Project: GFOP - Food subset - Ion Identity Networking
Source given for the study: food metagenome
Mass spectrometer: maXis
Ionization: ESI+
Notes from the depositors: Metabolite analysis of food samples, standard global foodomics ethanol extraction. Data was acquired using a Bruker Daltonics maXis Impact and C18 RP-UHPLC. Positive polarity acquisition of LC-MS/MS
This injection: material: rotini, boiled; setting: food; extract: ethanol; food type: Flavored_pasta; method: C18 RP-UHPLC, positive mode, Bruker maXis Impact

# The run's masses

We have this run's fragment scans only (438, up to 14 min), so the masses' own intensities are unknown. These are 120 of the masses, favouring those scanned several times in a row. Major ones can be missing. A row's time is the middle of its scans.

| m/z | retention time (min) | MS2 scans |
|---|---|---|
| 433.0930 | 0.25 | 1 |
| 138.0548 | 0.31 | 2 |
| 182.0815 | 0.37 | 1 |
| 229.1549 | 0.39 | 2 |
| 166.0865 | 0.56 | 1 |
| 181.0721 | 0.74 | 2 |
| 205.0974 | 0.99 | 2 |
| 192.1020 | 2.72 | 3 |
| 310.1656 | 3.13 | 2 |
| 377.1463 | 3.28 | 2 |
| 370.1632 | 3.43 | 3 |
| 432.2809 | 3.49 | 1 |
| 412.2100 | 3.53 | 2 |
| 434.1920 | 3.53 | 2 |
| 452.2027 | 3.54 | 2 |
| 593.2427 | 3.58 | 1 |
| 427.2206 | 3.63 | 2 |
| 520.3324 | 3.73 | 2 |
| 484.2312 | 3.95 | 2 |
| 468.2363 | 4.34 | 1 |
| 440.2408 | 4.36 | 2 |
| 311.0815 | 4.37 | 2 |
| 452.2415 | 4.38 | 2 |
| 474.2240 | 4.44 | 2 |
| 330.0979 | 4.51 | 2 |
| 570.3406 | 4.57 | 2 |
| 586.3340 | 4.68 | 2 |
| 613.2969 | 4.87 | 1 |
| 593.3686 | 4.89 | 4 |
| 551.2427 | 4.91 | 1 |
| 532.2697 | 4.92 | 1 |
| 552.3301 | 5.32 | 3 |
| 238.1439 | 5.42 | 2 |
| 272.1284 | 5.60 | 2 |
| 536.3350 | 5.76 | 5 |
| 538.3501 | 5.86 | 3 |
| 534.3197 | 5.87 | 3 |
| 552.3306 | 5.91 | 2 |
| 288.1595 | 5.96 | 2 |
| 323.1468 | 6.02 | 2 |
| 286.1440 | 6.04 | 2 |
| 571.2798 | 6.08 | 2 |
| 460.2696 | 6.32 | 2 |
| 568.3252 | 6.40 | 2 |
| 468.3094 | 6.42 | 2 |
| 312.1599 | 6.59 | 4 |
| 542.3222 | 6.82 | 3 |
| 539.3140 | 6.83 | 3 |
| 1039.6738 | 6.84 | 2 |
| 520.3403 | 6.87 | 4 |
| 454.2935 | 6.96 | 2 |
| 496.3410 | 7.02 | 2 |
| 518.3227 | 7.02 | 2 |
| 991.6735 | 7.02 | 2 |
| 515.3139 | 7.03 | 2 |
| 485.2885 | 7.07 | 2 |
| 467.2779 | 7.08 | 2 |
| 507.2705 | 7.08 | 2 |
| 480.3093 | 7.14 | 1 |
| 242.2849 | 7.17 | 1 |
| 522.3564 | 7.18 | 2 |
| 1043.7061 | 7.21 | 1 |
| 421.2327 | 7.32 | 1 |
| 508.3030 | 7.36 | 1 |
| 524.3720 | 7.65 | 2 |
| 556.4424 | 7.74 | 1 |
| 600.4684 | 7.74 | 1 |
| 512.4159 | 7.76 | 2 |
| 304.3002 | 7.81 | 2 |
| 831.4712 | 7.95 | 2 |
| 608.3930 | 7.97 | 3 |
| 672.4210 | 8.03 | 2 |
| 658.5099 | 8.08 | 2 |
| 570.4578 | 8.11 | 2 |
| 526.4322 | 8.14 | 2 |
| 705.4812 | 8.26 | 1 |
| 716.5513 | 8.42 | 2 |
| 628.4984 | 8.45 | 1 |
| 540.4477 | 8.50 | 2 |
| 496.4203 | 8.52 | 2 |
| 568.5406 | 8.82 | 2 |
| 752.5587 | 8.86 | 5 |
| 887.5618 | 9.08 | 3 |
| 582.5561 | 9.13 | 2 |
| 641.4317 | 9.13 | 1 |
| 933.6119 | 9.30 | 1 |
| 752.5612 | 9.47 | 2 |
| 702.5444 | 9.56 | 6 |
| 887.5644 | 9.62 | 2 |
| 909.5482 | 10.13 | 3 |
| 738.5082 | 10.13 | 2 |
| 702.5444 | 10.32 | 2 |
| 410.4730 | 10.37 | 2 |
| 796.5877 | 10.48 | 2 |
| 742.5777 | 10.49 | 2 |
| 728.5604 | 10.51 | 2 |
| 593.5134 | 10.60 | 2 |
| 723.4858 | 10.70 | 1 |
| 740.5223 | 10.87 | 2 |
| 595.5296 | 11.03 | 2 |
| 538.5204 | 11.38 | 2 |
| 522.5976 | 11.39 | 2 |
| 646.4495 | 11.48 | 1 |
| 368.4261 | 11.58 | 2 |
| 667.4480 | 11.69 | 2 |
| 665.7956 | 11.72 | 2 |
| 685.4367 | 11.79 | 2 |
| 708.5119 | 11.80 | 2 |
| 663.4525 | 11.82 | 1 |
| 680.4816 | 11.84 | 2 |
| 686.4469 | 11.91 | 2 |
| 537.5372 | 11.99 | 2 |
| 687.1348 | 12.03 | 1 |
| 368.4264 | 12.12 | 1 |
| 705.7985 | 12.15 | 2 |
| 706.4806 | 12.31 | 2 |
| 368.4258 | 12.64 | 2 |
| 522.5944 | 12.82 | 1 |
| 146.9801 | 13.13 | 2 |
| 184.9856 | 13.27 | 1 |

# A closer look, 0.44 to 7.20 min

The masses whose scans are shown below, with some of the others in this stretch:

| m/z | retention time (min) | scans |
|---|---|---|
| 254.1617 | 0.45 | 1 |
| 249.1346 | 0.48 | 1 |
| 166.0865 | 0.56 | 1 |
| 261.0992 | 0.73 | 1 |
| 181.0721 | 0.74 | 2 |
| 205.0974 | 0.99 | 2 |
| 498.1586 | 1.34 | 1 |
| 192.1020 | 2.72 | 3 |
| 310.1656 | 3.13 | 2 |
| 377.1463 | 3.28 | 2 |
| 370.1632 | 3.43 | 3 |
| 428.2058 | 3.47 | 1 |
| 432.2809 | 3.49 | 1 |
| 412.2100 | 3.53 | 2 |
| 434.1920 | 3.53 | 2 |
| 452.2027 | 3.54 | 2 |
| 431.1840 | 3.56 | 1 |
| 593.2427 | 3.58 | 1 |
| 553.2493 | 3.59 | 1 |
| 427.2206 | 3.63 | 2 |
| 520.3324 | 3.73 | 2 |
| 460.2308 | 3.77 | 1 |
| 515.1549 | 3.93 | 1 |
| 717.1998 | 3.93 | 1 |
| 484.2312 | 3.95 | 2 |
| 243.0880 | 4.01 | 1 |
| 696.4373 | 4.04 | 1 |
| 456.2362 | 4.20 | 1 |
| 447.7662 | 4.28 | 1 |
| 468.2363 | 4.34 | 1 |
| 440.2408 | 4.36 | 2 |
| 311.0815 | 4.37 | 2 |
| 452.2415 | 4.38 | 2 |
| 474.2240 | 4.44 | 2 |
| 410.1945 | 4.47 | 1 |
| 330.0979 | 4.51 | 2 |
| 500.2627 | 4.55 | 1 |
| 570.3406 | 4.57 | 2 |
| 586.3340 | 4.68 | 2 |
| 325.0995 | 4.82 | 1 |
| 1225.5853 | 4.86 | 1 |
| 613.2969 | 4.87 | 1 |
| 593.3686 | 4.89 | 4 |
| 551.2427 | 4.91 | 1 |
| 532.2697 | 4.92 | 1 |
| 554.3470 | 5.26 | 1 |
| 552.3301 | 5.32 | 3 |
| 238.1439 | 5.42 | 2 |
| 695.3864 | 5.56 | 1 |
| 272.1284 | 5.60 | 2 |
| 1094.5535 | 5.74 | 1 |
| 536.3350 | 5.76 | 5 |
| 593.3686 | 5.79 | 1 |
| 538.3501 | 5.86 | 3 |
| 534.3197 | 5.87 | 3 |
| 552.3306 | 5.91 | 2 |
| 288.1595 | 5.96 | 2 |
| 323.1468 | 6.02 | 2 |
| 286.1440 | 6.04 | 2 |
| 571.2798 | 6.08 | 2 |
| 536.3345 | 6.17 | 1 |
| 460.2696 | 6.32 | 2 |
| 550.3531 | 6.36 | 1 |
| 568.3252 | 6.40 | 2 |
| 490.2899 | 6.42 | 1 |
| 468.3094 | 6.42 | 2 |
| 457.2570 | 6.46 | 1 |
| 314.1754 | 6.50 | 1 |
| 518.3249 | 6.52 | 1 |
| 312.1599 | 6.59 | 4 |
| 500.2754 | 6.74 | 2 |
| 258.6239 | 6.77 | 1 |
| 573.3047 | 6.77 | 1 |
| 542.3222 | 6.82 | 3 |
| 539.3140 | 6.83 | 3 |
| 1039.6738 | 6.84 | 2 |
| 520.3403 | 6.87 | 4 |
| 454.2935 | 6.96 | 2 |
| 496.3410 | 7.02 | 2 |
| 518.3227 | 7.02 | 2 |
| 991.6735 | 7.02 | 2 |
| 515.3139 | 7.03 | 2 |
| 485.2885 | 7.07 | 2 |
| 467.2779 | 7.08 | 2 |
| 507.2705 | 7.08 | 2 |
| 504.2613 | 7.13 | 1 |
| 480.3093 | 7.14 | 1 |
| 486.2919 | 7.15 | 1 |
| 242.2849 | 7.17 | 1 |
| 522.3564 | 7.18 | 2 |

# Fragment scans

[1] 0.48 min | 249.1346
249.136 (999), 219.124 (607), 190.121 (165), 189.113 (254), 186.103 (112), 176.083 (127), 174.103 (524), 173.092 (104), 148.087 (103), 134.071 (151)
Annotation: Neutral losses: CH2O to 219.124, C2H4O2 to 189.113, C2H5NO2 to 174.103. Candidate ion formulas, none certain: C12H17N4O2+ 0.89. The first would be C12H16N4O2 as [M+H]+. If C12H17N4O2+: peaks explained: 219.124 C11H15N4O+, 189.113 C10H13N4+, 186.103 C11H12N3+, 174.103 C10H12N3+, 148.087 C8H10N3+, 134.071 C7H8N3+. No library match.

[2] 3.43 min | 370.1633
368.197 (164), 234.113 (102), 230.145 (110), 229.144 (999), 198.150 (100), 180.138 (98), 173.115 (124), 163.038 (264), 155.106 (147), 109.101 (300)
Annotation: A weak lead: LPE 9:1;O, C14H28NO8P, [M+H]+. Estimated probability 0.64.
Peaks: 109.101 C8H13+; 155.106 C9H15O2+; 180.138 C11H18NO+; 198.150 C11H20NO2+; 229.144 C12H21O4+; 234.113 C13H16NO3+

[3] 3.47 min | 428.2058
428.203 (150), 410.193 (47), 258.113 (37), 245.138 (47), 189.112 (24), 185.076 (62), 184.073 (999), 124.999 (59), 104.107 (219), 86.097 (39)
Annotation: Likely the lipid LPC 9:1;O2 (C17H34NO9P, [M+H]+). Estimated probability 0.76.
Peaks: 104.107 C5H14NO+; 245.138 C12H21O5+; 410.193 C17H33NO8P+ loss of H2O; 428.203 precursor

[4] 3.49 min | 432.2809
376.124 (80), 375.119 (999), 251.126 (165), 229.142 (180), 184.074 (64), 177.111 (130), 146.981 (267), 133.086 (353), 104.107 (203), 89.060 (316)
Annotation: Ion formula C18H42NO10+; adduct and structure open. This scan alone may not settle the call.

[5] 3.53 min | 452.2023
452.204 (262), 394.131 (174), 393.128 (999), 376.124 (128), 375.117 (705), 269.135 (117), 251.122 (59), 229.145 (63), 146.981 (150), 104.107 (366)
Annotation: Tentative composition C17H36NNaO9P+. This ion alone may not settle the call. Estimated probability 0.85.
Peaks: 104.107 C5H14NO+; 146.981 C2H5NaO4P+; 269.135 C12H22NaO5+; 393.128 C14H27NaO9P+ loss of C3H9N; 452.204 precursor

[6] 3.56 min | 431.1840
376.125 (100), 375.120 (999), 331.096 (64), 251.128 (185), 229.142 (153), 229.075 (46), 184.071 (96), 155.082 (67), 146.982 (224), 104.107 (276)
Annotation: Neutral losses: C4H8 to 375.120. By mass alone: 104.107 C5H14NO+. Possible markers: 104.107 (choline). No formula scored well. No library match.

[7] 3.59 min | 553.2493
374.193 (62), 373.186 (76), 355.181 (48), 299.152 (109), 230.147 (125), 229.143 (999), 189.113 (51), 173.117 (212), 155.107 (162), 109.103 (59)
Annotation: Neutral losses: C12H20O10 to 229.143. By mass alone: 155.107 C9H15O2+. No formula scored well. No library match.

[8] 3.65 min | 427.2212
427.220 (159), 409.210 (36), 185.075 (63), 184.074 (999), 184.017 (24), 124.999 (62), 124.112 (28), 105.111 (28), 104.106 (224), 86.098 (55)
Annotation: By mass alone: 104.106 C5H14NO+. Possible markers: 104.106 (choline). Candidate ion formulas, none certain: C22H32N2NaO5+ 0.30. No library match.

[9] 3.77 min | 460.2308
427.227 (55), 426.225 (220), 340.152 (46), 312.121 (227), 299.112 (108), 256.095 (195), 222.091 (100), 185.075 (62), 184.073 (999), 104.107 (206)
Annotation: By mass alone: 104.107 C5H14NO+. Possible markers: 104.107 (choline). Candidate ion formulas, none certain: C23H35NNaO7+ 0.16. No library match.

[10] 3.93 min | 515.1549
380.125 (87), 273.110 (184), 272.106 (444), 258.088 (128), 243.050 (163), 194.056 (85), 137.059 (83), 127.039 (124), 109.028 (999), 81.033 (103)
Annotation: By mass alone: 127.039 C6H7O3+, 109.028 C6H5O2+, 81.033 C5H5O+. No formula scored well. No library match.

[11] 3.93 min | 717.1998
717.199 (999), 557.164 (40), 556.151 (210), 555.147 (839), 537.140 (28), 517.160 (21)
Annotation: Tentatively helonioside A, COc1cc(C=CC(=O)OCC2OC(CO)(OC3OC(CO)C(O)C(O)C3O)C(OC(=O)C=Cc3ccc(O)c(OC)c3)C2O)ccc1O or a related isomer (C32H38O17, [M+Na]+). Estimated probability 0.62.
Peaks: 555.147 C26H28NaO12+; 717.199 precursor

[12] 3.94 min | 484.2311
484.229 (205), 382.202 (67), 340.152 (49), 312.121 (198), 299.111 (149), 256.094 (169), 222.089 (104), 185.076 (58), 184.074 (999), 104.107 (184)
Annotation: By mass alone: 104.107 C5H14NO+. Possible markers: 104.107 (choline). Candidate ion formulas, none certain: C25H35NNaO7+ 0.38. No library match.

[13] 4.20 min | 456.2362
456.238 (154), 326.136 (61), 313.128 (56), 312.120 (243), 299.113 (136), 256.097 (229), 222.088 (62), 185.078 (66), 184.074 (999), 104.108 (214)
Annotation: By mass alone: 104.108 C5H14NO+. Possible markers: 104.108 (choline). No formula scored well. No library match.

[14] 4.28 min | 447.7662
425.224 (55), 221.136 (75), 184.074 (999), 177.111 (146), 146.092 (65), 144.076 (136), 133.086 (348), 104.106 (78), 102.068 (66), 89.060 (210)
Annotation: By mass alone: 146.092 C5H12N3O2+, 144.076 C5H10N3O2+, 133.086 C6H13O3+, 89.060 C4H9O2+. Possible markers: 133.086 (polyethylene glycol unit), 89.060 (polyethylene glycol unit). No formula scored well. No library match.

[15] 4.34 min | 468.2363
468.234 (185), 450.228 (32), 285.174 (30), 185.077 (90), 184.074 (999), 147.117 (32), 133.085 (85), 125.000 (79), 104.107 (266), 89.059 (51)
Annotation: A weak lead: LPC 12:2;O2, C20H38NO9P, [M+H]+. Estimated probability 0.73.
Peaks: 89.059 C4H9O2+; 104.107 C5H14NO+; 125.000 C2H6O4P+; 133.085 C6H13O3+; 468.234 precursor

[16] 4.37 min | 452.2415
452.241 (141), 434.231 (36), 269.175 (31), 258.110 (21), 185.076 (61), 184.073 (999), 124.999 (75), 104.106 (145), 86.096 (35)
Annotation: A weak lead: LPC 12:2;O, C20H38NO8P, [M+H]+. Estimated probability 0.80.
Peaks: 104.106 C5H14NO+; 124.999 C2H6O4P+; 452.241 precursor

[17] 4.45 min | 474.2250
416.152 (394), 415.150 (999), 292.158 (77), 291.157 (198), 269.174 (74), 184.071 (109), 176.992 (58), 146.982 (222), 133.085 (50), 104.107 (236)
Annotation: Appears at about the same time as scan 16, and together they fit one molecule, C20H38NO8P, as [M+H]+ there and [M+Na]+ here. A weak lead: LPC 12:2;O, C20H38NO8P, [M+Na]+. This ion alone may not settle the call. Estimated probability 0.53.
Peaks: 104.107 C5H14NO+; 146.982 C2H5NaO4P+; 176.992 C3H7NaO5P+; 269.174 C15H25O4+; 291.157 C15H24NaO4+; 415.150 C17H29NaO8P+ loss of C3H9N

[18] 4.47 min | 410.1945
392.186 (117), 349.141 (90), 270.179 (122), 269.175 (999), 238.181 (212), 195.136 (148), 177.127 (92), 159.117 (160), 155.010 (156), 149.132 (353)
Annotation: Neutral losses: C2H8NO4P to 269.175. By mass alone: 159.117 C12H15+, 149.132 C11H17+. Candidate ion formulas, none certain: C22H29NNaO5+ 0.20. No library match.

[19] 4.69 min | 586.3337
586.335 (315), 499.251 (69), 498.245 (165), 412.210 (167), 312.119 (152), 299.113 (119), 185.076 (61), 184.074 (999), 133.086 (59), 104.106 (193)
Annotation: By mass alone: 133.086 C6H13O3+, 104.106 C5H14NO+. Possible markers: 104.106 (choline). No formula scored well. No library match.

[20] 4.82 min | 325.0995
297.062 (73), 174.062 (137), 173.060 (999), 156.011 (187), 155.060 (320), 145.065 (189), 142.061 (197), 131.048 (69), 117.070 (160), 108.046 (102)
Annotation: By mass alone: 117.070 C9H9+. No formula scored well. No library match.

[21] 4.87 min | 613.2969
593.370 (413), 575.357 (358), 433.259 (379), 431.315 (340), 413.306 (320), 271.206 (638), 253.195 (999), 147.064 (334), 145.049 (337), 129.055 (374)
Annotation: By mass alone: 129.055 C6H9O3+. No formula scored well. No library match.

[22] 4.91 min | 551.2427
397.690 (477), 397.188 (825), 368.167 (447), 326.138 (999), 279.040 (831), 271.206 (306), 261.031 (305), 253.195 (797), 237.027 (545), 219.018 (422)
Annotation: No formula scored well. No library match.

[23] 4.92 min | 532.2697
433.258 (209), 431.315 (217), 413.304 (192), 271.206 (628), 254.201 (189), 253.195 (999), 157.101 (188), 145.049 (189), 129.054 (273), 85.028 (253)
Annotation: By mass alone: 157.101 C12H13+, 129.054 C6H9O3+, 85.028 C4H5O2+. No formula scored well. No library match.

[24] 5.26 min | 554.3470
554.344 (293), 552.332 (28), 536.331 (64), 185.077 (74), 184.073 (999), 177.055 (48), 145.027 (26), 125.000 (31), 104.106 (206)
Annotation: C26H53NO9P+; most likely C26H52NO9P as [M+H]+. No structure assigned. Estimated probability 0.96. Class: Glycerophospholipids.
Peaks: 104.106 C5H14NO+; 177.055 C10H9O3+; 554.344 precursor
Possible structures for C26H52NO9P [M+H]+ (probability): CC(=O)OC(COCCCCCCCCCCCCCCCC(=O)O)COP(=O)([O-])OCC[N+](C)(C)C, p=9%; not listed, p=91%

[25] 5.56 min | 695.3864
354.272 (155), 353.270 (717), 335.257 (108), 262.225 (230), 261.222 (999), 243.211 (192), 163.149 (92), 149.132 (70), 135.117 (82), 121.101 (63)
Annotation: Tentative composition C33H59O15+. Estimated probability 0.55.
Peaks: 121.101 C9H13+; 135.117 C10H15+; 149.132 C11H17+; 243.211 C18H27+; 261.222 C18H29O+; 335.257 C21H35O3+; 353.270 C21H37O4+

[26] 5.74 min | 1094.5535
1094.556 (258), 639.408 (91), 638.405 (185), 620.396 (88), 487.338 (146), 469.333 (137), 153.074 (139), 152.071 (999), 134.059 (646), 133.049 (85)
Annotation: Tentatively avenacin A-1, CNc1ccccc1C(=O)OC1CC2(C)C(O)CC3(C)C4(C)CCC5C(C)(CO)C(OC6OCC(OC7OC(CO)C(O)C(O)C7O)C(O)C6OC6OC(CO)C(O)C(O)C6O)CCC5(C)C4CC4OC43C2CC1(C)C=O or a related isomer (C55H83NO21, [M+H]+). Estimated probability 0.56. Class: Prenol lipids.
Peaks: 133.049 C5H9O4+; 134.059 C8H8NO+; 152.071 C8H10NO2+; 487.338 C37H43+; 620.396 C38H54NO6+; 638.405 C38H56NO7+; 1094.556 precursor

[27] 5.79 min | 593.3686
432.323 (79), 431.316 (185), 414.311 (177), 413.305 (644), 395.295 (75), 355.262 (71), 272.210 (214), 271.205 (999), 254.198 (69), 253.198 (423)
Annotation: Tentatively CC1C2C(CC3C4CC=C5CC(O)CCC5(C)C4CCC32C)OC12CCC(C)(COC1OC(CO)C(O)C(O)C1O)O2 or a related isomer (C33H52O9, [M+H]+). Estimated probability 0.50.
Peaks: 271.205 C19H27O+; 355.262 C24H35O2+; 395.295 C27H39O2+; 413.305 C27H41O3+; 431.316 C27H43O4+

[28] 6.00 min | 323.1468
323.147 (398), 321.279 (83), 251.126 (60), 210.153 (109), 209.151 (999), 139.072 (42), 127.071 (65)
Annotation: No formula scored well. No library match.

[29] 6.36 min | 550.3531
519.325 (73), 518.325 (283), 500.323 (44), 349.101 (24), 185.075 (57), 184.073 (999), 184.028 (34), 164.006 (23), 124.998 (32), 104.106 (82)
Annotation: Likely the lipid PC 19:1 (C27H52NO8P, [M+H]+). Estimated probability 0.74.
Peaks: 104.106 C5H14NO+; 518.325 C26H49NO7P+ loss of CH4O

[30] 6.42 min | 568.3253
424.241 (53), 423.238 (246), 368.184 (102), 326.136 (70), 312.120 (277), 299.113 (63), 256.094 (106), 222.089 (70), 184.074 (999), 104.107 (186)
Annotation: A weak lead: PC 18:1;O2, C26H50NO10P, [M+H]+. Estimated probability 0.59.
Peaks: 104.107 C5H14NO+; 222.089 C8H17NO4P+; 256.094 C8H19NO6P+; 299.113 C14H19O7+; 312.120 C11H23NO7P+; 326.136 C12H25NO7P+; 368.184 C15H31NO7P+; 423.238 C23H35O7+

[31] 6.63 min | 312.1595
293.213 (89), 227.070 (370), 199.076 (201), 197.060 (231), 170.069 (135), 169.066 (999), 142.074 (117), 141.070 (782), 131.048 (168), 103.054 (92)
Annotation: Ion formula C19H22NO3+; adduct and structure open. Estimated probability 1.00. Class: Benzodioxoles.
Peaks: 103.054 C8H7+; 131.048 C9H7O+; 141.070 C11H9+; 197.060 C13H9O2+; 199.076 C13H11O2+; 227.070 C14H11O3+ loss of C5H11N

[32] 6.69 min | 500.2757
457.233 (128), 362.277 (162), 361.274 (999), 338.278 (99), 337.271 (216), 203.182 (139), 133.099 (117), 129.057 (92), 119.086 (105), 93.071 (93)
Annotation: Likely the lipid LPE 18:2 (C23H44NO7P, [M+Na]+). This scan alone may not settle the call. Estimated probability 0.82.
Peaks: 119.086 C9H11+; 337.271 C19H38NaO3+; 457.233 C21H39NaO7P+ loss of C2H5N

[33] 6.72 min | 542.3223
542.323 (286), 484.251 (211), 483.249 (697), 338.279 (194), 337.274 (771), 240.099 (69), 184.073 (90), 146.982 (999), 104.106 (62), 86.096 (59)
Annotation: C26H50NNaO7P+; most likely C26H50NO7P as [M+Na]+. No structure assigned. Estimated probability 1.00. Class: Glycerophospholipids.
Peaks: 86.096 C5H12N+; 104.106 C5H14NO+; 146.982 C2H5NaO4P+; 337.274 C21H37O3+; 483.249 C23H41NaO7P+ loss of C3H9N; 542.323 precursor

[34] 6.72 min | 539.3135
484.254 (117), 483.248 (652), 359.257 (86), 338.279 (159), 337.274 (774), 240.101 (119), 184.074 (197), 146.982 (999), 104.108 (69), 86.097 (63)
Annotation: By mass alone: 86.097 C5H12N+. No formula scored well. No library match.

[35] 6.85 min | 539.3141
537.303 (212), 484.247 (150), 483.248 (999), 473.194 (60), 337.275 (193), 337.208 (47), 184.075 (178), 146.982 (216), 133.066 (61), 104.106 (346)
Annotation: Tentative composition C29H48O7P+. This ion alone may not settle the call.

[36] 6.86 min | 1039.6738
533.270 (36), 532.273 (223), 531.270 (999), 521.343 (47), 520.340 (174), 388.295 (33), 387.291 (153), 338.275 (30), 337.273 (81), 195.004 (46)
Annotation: Elutes with scan 33, and the two masses fit one molecule, C26H50NO7P, as [M+Na]+ there and [2M+H]+ here. That would make the ion C52H101N2O14P2+.

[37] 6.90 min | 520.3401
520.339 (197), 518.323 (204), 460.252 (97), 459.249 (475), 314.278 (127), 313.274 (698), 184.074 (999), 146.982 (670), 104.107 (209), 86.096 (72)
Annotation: Appears at about the same time as scan 33, and together they fit one molecule, C26H50NO7P, as [M+Na]+ there and [M+H]+ here. A weak lead: LPC 18:2, C26H50NO7P, [M+H]+. Estimated probability 0.53.
Peaks: 86.096 C5H12N+; 104.107 C5H14NO+; 313.274 C19H37O3+; 520.339 precursor

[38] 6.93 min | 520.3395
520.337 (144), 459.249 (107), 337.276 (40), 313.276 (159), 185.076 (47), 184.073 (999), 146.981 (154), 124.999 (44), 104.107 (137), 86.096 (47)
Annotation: This mass peaks at the same time as that of scan 33, and together they fit one molecule, C26H50NO7P, as [M+Na]+ there and [M+H]+ here. A weak lead: LPC 18:2, C26H50NO7P, [M+H]+. Estimated probability 0.54.
Peaks: 86.096 C5H12N+; 104.107 C5H14NO+; 124.999 C2H6O4P+

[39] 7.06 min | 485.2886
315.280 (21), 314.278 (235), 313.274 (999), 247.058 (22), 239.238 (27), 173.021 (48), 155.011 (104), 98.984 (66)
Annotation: Lipid LPG 16:0 (C22H45O9P, [M+H]+), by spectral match.
Peaks: 155.011 C3H8O5P+; 173.021 C3H10O6P+; 239.238 C16H31O+; 247.058 C6H16O8P+; 313.274 C19H37O3+

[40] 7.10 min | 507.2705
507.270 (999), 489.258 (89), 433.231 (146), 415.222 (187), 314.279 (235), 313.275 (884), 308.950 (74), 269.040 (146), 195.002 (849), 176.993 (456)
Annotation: Appears at about the same time as scan 39, and together they fit one molecule, C22H45O9P, as [M+H]+ there and [M+Na]+ here. Likely the lipid LPG 16:0 (C22H45O9P, [M+Na]+). Estimated probability 0.89.
Peaks: 176.993 C3H7NaO5P+; 195.002 C3H9NaO6P+; 269.040 C6H15NaO8P+; 313.275 C19H37O3+; 415.222 C19H37NaO6P+ loss of C3H8O3; 433.231 C19H39NaO7P+ loss of C3H6O2; 489.258 C22H43NaO8P+ loss of H2O; 507.270 precursor

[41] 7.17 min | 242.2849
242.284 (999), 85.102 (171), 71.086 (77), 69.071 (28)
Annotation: Ion formula C16H36N+; adduct and structure open.

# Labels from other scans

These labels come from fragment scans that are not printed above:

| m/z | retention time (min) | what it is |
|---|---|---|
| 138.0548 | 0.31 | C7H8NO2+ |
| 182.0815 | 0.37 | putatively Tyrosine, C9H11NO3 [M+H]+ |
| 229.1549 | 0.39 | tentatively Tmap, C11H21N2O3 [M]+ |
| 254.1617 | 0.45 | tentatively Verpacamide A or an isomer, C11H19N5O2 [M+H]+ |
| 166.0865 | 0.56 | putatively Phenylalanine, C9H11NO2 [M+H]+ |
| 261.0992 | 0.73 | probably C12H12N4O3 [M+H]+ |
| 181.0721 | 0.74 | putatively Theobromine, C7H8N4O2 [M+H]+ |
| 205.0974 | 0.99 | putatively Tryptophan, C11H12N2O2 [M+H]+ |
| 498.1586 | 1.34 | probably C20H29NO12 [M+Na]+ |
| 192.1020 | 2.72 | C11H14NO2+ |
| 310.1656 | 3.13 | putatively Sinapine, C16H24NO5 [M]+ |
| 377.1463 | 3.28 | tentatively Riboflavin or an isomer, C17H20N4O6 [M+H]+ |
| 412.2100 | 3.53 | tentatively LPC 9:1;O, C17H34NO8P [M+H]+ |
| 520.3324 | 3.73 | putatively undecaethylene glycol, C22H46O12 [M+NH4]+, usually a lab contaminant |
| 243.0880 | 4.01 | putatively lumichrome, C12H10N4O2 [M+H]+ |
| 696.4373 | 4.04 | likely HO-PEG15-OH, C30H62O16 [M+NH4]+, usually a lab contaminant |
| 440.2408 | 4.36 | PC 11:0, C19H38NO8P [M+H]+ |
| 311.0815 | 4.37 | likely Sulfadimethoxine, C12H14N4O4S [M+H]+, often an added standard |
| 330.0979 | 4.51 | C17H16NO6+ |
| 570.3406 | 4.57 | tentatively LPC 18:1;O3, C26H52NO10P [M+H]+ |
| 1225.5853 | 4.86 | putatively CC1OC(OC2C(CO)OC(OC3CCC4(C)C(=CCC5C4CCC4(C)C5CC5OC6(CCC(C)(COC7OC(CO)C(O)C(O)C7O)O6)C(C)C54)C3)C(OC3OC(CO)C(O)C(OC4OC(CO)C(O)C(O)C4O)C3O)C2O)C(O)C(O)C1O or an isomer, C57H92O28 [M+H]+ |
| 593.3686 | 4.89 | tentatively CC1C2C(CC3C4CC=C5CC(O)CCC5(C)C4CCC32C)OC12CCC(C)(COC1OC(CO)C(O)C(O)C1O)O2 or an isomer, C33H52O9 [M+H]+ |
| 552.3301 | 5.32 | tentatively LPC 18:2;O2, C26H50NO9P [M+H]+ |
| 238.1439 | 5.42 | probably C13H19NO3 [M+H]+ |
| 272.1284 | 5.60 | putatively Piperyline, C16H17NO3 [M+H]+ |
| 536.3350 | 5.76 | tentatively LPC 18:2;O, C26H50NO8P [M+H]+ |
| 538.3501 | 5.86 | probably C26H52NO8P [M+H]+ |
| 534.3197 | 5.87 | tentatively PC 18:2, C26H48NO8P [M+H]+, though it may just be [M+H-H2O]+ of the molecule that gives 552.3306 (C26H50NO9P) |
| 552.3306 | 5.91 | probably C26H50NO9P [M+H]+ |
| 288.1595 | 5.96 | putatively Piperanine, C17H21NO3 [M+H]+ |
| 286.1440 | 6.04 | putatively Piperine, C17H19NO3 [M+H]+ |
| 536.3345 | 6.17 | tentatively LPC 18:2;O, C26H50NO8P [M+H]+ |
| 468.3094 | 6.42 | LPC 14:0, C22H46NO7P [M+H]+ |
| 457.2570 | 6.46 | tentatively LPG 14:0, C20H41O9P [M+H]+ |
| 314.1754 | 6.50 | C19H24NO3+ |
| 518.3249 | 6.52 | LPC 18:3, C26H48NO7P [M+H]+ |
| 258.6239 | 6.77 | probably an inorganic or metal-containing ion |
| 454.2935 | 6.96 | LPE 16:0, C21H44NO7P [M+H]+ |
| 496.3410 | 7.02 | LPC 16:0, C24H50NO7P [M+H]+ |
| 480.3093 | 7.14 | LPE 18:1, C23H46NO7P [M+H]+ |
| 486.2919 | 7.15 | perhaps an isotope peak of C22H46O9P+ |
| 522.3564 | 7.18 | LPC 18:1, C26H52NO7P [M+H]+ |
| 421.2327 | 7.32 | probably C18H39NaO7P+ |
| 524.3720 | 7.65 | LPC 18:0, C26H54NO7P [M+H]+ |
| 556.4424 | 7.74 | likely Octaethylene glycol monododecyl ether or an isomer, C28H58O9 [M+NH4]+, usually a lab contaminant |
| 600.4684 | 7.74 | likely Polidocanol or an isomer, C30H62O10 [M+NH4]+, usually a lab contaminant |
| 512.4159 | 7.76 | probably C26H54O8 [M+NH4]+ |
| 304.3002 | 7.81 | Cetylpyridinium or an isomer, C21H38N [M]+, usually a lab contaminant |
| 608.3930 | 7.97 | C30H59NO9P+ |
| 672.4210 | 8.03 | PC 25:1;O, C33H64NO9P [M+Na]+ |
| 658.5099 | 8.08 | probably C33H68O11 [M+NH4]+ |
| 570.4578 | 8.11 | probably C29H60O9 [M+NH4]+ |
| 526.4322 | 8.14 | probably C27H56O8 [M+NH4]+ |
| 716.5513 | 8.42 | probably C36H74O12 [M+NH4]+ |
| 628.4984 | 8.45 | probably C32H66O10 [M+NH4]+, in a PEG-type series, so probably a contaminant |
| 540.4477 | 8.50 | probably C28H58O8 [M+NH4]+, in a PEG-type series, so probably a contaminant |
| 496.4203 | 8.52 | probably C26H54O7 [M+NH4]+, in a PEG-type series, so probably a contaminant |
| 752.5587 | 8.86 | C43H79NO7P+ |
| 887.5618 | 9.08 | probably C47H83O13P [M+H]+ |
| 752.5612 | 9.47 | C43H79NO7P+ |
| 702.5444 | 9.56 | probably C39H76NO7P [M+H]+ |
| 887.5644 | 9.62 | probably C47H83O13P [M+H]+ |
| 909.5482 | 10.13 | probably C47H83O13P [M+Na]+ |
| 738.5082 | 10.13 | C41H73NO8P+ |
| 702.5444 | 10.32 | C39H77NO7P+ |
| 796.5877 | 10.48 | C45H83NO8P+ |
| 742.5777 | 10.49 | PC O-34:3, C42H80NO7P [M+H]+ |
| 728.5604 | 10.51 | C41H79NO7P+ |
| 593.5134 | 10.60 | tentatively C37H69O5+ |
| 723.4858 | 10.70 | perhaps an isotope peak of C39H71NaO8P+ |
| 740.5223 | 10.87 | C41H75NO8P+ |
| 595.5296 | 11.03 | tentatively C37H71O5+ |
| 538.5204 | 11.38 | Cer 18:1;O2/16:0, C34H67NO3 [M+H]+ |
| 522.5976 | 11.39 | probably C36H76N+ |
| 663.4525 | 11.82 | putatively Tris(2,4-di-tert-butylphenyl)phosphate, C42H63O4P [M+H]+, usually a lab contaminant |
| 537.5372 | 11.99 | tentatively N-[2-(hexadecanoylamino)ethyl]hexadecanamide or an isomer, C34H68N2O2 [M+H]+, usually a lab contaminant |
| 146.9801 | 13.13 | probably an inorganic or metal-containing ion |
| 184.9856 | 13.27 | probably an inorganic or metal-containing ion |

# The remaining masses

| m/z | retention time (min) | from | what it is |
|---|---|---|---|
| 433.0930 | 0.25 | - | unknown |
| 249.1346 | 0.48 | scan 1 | unknown |
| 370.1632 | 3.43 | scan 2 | tentatively LPE 9:1;O, C14H28NO8P [M+H]+ |
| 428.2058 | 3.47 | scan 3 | likely LPC 9:1;O2, C17H34NO9P [M+H]+ |
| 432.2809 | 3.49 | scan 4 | probably C18H42NO10+ |
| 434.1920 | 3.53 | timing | probably [M+Na]+ of the molecule that gives 412.2100 (tentatively LPC 9:1;O) |
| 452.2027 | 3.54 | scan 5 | tentatively C17H36NNaO9P+ |
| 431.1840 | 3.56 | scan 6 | unknown |
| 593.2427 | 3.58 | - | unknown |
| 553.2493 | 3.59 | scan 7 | unknown |
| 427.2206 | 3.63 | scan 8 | unknown |
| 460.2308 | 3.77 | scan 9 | unknown |
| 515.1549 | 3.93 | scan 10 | unknown |
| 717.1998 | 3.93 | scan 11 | tentatively helonioside A or an isomer, C32H38O17 [M+Na]+ |
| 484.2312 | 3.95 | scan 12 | unknown |
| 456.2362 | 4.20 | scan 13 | unknown |
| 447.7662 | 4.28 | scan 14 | unknown |
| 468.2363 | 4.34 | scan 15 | tentatively LPC 12:2;O2, C20H38NO9P [M+H]+ |
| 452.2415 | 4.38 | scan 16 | tentatively LPC 12:2;O, C20H38NO8P [M+H]+ |
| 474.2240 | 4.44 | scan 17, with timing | probably [M+Na]+ of the molecule that gives 452.2415 (tentatively LPC 12:2;O) |
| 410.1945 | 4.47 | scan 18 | unknown |
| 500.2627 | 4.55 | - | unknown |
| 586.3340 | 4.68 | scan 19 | unknown |
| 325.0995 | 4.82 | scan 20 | unknown |
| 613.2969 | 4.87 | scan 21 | unknown |
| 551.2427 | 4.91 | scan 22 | unknown |
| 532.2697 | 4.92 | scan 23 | unknown |
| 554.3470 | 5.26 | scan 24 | probably C26H52NO9P [M+H]+ |
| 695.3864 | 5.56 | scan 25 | tentatively C33H59O15+ |
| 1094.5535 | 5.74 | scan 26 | tentatively avenacin A-1 or an isomer, C55H83NO21 [M+H]+ |
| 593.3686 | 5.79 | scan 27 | tentatively CC1C2C(CC3C4CC=C5CC(O)CCC5(C)C4CCC32C)OC12CCC(C)(COC1OC(CO)C(O)C(O)C1O)O2 or an isomer, C33H52O9 [M+H]+ |
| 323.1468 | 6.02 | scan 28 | unknown |
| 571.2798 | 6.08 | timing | probably [2M+H]+ of the molecule that gives 286.1440 (putatively Piperine) |
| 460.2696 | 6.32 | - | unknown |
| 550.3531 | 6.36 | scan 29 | likely PC 19:1, C27H52NO8P [M+H]+ |
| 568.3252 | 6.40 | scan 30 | tentatively PC 18:1;O2, C26H50NO10P [M+H]+ |
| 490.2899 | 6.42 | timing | probably [M+Na]+ of the molecule that gives 468.3094 (LPC 14:0) |
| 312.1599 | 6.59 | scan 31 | C19H22NO3+ |
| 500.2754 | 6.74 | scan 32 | likely LPE 18:2, C23H44NO7P [M+Na]+ |
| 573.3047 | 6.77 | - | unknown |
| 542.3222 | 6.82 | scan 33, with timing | probably [M+Na]+ of the molecule that gives 520.3403 (tentatively LPC 18:2) |
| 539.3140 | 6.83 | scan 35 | tentatively C29H48O7P+ |
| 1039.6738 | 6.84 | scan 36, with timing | probably [2M+H]+ of the molecule that gives 520.3403 (tentatively LPC 18:2) |
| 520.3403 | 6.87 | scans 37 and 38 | tentatively LPC 18:2, C26H50NO7P [M+H]+ |
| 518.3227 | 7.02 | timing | probably [M+Na]+ of the molecule that gives 496.3410 (LPC 16:0) |
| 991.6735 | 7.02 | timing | probably [2M+H]+ of the molecule that gives 496.3410 (LPC 16:0) |
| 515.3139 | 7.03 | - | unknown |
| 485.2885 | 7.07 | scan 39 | putatively LPG 16:0, C22H45O9P [M+H]+ |
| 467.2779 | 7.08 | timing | probably [M+H-H2O]+ of the molecule that gives 485.2885 (putatively LPG 16:0) |
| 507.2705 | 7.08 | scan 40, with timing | probably [M+Na]+ of the molecule that gives 485.2885 (putatively LPG 16:0) |
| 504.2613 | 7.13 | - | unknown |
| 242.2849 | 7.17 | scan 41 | probably C16H36N+ |
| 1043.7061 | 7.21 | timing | probably [2M+H]+ of the molecule that gives 522.3564 (LPC 18:1) |
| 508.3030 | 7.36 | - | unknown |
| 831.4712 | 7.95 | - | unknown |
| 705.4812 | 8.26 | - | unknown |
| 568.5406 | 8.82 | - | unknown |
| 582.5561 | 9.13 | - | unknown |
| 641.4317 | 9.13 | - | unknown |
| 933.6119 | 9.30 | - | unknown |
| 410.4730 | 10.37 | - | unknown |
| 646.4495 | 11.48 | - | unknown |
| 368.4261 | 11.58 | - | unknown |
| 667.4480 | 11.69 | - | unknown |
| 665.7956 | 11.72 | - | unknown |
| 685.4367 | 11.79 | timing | probably [M+Na]+ of the molecule that gives 663.4525 (putatively Tris(2,4-di-tert-butylphenyl)phosphate), usually a lab contaminant |
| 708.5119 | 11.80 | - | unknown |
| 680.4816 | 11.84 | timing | probably [M+NH4]+ of the molecule that gives 663.4525 (putatively Tris(2,4-di-tert-butylphenyl)phosphate), usually a lab contaminant |
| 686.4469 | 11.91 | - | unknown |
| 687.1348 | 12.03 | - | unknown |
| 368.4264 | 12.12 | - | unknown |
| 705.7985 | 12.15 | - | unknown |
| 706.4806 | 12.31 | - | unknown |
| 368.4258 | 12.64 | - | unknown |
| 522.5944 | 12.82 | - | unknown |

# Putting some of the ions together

- At 3.53 min, 2 masses probably come from one molecule, tentatively LPC 9:1;O (C17H34NO8P): 412.2100 [M+H]+ and 434.1920 [M+Na]+.
- At 4.38 min, 2 masses probably come from one molecule, tentatively LPC 12:2;O (C20H38NO8P): 452.2415 [M+H]+ and 474.2240 [M+Na]+.
- At 6.04 min, 2 masses probably come from one molecule, putatively Piperine (C17H19NO3): 286.1440 [M+H]+ and 571.2798 [2M+H]+.
- At 6.42 min, 2 masses probably come from one molecule, LPC 14:0 (C22H46NO7P): 468.3094 [M+H]+ and 490.2899 [M+Na]+.
- At 6.87 min, 3 masses probably come from one molecule, tentatively LPC 18:2 (C26H50NO7P): 520.3403 [M+H]+, 542.3222 [M+Na]+ and 1039.6738 [2M+H]+.
- At 7.02 min, 3 masses probably come from one molecule, LPC 16:0 (C24H50NO7P): 496.3410 [M+H]+, 518.3227 [M+Na]+ and 991.6735 [2M+H]+.
- At 7.07 min, 3 masses probably come from one molecule, putatively LPG 16:0 (C22H45O9P): 485.2885 [M+H]+, 507.2705 [M+Na]+ and 467.2779 [M+H-H2O]+.
- At 7.18 min, 2 masses probably come from one molecule, LPC 18:1 (C26H52NO7P): 522.3564 [M+H]+ and 1043.7061 [2M+H]+.
- At 11.82 min, 3 masses probably come from one molecule, putatively Tris(2,4-di-tert-butylphenyl)phosphate (C42H63O4P), usually a lab contaminant: 663.4525 [M+H]+, 685.4367 [M+Na]+ and 680.4816 [M+NH4]+.